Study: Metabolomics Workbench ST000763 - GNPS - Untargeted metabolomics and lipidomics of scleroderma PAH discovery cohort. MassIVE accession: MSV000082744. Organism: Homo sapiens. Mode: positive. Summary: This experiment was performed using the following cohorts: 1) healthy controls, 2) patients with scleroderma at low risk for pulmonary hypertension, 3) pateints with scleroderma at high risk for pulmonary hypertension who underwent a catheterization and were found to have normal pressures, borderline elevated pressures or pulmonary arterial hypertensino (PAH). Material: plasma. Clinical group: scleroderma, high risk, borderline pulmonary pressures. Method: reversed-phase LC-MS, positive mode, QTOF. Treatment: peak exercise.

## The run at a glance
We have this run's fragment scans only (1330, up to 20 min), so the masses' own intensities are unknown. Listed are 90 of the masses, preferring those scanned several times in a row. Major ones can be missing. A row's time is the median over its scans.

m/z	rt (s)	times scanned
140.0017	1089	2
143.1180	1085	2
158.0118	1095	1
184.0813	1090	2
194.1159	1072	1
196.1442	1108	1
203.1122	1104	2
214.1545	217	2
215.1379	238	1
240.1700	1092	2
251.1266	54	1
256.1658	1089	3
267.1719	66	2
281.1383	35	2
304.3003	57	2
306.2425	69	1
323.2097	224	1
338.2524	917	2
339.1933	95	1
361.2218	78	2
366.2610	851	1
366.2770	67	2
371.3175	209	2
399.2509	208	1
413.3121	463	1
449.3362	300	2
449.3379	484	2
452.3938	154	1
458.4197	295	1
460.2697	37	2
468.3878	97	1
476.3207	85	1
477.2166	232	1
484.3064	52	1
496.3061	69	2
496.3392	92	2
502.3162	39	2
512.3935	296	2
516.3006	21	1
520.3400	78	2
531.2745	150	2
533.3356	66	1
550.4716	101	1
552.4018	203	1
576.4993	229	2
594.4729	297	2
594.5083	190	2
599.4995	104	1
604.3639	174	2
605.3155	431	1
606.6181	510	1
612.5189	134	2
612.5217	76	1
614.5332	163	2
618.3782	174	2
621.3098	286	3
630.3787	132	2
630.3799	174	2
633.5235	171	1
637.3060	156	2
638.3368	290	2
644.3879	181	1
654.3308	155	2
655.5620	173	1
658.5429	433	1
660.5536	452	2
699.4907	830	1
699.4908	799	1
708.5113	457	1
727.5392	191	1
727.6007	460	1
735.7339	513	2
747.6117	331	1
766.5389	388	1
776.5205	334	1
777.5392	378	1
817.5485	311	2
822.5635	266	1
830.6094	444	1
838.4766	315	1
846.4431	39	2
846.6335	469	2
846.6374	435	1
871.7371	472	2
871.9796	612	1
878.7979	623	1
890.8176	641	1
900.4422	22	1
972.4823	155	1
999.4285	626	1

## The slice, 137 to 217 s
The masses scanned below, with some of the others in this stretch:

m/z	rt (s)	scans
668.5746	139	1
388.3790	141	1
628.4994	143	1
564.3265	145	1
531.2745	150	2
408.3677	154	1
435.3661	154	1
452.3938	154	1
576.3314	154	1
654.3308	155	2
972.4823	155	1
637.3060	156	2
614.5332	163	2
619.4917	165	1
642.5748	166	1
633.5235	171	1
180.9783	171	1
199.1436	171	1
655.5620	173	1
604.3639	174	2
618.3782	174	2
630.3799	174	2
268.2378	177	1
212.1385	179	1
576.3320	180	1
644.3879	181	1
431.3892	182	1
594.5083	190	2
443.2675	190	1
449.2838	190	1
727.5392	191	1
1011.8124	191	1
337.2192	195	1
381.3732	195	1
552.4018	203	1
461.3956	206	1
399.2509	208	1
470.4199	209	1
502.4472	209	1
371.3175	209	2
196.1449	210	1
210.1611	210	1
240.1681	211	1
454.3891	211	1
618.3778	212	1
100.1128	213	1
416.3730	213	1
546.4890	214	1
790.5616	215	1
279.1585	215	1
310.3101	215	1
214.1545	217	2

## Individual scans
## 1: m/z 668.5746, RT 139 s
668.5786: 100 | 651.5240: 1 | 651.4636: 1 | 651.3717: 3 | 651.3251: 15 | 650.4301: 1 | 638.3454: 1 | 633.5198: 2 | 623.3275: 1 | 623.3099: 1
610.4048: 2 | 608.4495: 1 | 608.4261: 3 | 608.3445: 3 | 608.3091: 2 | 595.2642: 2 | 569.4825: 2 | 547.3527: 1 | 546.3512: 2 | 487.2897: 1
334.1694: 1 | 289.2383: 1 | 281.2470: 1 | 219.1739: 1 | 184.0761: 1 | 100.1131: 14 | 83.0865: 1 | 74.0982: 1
Low-mass fragments fit 100.1131 C6H14N+, 83.0865 C6H11+.

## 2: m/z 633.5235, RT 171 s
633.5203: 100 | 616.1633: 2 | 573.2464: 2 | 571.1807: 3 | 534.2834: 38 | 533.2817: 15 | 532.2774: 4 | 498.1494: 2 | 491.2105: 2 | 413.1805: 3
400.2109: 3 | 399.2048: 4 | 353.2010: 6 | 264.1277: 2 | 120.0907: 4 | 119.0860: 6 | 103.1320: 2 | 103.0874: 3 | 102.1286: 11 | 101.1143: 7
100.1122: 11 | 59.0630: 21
Low-mass fragments fit 119.0860 C9H11+, 103.0874 C4H11N2O+, 102.1286 C6H16N+, 100.1122 C6H14N+.

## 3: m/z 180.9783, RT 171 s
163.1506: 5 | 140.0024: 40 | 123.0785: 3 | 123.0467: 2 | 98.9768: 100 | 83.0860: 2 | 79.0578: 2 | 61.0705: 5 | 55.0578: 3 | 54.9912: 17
Likely inorganic or metal-containing ion.

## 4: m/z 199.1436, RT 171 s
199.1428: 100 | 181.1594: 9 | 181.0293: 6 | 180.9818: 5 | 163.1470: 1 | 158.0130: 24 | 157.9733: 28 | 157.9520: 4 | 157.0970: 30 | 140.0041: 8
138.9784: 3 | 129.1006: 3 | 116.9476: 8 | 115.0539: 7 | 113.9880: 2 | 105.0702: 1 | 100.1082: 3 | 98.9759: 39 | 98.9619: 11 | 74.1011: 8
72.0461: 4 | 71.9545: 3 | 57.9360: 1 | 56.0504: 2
Mass differences fit C3H6 to 157.0970.

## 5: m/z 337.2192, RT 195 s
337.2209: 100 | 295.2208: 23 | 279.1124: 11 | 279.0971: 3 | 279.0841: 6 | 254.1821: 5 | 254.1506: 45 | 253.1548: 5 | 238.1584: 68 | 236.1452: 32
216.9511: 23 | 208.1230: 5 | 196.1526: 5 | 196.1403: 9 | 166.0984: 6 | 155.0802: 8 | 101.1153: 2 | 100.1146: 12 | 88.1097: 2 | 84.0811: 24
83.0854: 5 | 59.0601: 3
Low-mass fragments fit 84.0811 C5H10N+, 83.0854 C6H11+. Often a marker: 84.0811 (lysine or pipecolate immonium); isomers are possible.

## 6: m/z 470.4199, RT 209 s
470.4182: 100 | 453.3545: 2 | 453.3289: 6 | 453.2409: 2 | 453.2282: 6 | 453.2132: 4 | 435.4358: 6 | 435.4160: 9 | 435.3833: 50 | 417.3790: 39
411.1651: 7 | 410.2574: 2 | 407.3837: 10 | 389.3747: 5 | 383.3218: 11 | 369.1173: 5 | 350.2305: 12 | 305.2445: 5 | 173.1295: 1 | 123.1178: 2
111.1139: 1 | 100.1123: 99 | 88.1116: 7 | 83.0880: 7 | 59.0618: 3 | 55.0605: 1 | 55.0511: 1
Mass differences fit H2O + NH3 to 435.3833. Low-mass fragments fit 100.1123 C6H14N+, 88.1116 C5H14N+.

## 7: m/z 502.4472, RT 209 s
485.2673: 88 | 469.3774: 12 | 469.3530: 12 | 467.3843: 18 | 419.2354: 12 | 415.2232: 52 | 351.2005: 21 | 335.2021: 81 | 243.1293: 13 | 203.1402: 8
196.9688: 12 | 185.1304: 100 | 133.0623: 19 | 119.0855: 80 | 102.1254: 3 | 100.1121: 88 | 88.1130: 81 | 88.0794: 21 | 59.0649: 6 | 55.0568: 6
Low-mass fragments fit 119.0855 C9H11+, 100.1121 C6H14N+, 88.1130 C5H14N+.

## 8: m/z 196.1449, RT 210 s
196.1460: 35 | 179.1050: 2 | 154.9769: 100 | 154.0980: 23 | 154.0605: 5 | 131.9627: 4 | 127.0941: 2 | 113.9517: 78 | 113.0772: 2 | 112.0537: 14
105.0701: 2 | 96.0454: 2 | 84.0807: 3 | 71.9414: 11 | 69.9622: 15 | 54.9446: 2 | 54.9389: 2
Best ion formula, uncertain: C10H18N3O+. This ion alone may not settle the call. Some main peaks are unassigned, so the spectrum may be mixed.

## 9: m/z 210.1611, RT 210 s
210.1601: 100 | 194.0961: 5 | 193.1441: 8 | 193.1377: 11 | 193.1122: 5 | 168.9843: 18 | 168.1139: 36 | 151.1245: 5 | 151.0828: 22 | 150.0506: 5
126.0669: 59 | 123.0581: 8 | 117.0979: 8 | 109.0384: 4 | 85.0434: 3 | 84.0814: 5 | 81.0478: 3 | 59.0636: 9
Best ion formula, uncertain: C11H20N3O+. This spectrum alone may not be enough to confirm it.
Peak formulas, by exact mass:
- 84.0814 C5H10N+ (C6H10N2O lost)
- 126.0669 C5H8N3O+ (C6H12 lost)
- 168.1139 C8H14N3O+ (C3H6 lost)
- 210.1601 C11H20N3O+ precursor

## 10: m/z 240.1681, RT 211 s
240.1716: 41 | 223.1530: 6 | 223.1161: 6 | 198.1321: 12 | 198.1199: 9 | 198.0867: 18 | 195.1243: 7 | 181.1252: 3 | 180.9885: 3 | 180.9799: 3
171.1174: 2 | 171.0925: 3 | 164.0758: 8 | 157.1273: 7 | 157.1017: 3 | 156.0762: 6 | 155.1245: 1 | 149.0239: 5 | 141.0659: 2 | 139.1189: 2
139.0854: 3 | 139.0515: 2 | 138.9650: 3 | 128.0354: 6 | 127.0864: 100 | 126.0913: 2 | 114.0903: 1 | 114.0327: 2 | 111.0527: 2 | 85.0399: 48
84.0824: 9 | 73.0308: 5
Unknown.

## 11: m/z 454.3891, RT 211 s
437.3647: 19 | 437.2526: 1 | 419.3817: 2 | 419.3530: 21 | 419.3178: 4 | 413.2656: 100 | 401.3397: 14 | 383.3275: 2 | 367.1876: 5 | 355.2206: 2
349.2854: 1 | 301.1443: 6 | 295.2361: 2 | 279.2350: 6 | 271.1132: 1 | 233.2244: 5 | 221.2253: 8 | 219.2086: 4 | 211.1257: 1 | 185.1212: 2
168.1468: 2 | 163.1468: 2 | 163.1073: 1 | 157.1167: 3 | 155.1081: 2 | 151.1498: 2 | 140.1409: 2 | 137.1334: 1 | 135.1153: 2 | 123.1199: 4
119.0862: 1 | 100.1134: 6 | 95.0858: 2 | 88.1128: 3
Mass differences fit NH3 to 437.3647, H2O + NH3 to 419.3530.

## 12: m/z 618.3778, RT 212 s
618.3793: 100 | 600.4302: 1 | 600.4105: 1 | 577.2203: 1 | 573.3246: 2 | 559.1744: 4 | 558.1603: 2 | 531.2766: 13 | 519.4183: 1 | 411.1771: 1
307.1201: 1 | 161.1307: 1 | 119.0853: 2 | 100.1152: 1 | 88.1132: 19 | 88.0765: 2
Low-mass fragments fit 119.0853 C9H11+, 88.1132 C5H14N+, 88.0765 C4H10NO+. Tentative formulas, best first: C38H52NO6+ 0.16.

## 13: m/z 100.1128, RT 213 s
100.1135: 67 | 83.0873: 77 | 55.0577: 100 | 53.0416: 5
Composition C6H14N+; not identified further.

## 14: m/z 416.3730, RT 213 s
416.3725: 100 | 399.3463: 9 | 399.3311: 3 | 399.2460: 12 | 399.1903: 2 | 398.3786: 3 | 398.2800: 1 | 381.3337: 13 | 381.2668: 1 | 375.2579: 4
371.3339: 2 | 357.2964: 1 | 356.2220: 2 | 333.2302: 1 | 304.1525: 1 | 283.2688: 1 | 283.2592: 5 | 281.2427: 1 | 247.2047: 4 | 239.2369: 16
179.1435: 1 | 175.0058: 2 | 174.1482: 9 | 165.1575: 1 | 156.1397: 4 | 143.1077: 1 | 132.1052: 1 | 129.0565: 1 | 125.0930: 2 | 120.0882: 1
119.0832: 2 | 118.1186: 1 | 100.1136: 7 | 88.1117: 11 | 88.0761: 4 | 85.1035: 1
Best ion formula, uncertain: C24H50NO4+. A better scan would help confirm this.

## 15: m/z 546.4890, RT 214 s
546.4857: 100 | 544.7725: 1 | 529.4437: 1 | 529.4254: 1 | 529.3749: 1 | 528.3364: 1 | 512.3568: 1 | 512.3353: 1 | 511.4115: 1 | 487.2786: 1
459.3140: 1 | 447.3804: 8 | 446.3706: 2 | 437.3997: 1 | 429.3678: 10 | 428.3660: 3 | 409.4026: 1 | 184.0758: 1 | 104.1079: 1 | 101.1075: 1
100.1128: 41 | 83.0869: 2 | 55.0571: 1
Low-mass fragments fit 100.1128 C6H14N+. Tentative formulas, best first: C35H64NO3+ 0.34.

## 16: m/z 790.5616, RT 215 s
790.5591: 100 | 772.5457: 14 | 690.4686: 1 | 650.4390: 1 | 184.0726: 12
Best ion formula, uncertain: C42H81NO10P+.

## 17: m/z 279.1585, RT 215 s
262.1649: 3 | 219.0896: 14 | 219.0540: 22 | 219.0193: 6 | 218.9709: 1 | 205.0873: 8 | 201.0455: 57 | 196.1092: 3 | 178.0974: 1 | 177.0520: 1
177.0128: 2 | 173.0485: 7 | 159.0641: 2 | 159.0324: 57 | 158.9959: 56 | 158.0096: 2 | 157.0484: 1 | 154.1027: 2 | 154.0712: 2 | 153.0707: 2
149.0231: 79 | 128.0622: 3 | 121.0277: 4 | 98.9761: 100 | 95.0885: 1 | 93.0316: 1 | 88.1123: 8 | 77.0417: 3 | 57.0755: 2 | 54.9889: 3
Best ion formula, uncertain: C16H23O4+. Possibly formed in the source. Some main peaks are unassigned, so the spectrum may be mixed.

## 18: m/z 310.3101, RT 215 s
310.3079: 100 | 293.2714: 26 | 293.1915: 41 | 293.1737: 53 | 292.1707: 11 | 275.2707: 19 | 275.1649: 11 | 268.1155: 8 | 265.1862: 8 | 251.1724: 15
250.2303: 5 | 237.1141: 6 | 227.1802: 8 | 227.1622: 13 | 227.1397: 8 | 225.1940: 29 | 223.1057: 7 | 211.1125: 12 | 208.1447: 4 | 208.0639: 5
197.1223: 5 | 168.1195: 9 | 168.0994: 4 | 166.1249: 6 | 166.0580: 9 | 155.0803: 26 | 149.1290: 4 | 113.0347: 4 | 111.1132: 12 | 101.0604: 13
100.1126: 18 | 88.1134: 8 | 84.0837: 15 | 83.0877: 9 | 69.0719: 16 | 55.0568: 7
Low-mass fragments fit 101.0604 C5H9O2+, 100.1126 C6H14N+.

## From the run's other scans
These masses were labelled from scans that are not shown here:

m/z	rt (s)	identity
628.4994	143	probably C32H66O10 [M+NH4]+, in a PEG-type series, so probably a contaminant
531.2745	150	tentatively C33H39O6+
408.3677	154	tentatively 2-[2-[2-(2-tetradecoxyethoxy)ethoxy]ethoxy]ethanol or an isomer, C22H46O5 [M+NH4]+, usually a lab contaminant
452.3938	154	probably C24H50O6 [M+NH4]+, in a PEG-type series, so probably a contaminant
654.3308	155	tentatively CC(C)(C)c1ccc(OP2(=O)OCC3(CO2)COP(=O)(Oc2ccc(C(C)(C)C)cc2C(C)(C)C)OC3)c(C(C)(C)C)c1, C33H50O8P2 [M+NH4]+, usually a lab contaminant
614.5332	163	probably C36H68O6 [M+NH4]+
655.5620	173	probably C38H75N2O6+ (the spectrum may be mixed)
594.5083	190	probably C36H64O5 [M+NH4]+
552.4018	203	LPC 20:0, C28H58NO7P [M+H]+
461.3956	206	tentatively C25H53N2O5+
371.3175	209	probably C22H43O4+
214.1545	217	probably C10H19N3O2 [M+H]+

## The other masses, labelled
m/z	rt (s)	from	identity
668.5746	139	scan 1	unknown
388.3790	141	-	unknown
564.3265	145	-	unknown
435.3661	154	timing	probably [M+H]+ of the molecule that gives 452.3938 (C24H50O6), in a PEG-type series, so probably a contaminant
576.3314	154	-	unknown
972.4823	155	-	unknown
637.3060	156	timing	probably [M+H]+ of the molecule that gives 654.3308 (C33H50O8P2), usually a lab contaminant
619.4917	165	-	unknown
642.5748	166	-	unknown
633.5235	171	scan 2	unknown
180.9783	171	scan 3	probably an inorganic or metal-containing ion
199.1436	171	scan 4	unknown
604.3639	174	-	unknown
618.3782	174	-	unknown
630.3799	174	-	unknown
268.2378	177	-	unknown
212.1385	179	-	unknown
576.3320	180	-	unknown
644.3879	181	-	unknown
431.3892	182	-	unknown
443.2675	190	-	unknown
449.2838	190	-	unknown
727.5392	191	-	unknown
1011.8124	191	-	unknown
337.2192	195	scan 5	unknown
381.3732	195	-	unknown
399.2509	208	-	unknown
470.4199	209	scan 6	unknown
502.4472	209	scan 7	unknown
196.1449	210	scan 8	tentatively C10H18N3O+ (the spectrum may be mixed)
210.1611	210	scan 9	tentatively C11H20N3O+
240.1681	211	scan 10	unknown
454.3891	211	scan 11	unknown
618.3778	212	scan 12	unknown
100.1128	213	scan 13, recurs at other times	probably C6H14N+ (perhaps background, or a peak's tail)
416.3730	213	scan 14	tentatively C24H50NO4+
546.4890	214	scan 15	unknown
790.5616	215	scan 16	tentatively C42H81NO10P+
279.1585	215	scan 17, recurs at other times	tentatively C16H23O4+ (the spectrum may be mixed) (perhaps background, or a peak's tail)
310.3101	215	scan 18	unknown

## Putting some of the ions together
- At 154 s, 2 masses probably come from one molecule, C24H50O6, in a PEG-type series, so probably a contaminant: 452.3938 [M+NH4]+ and 435.3661 [M+H]+.
- At 155 s, 2 masses probably come from one molecule, tentatively CC(C)(C)c1ccc(OP2(=O)OCC3(CO2)COP(=O)(Oc2ccc(C(C)(C)C)cc2C(C)(C)C)OC3)c(C(C)(C)C)c1 (C33H50O8P2), usually a lab contaminant: 654.3308 [M+NH4]+ and 637.3060 [M+H]+.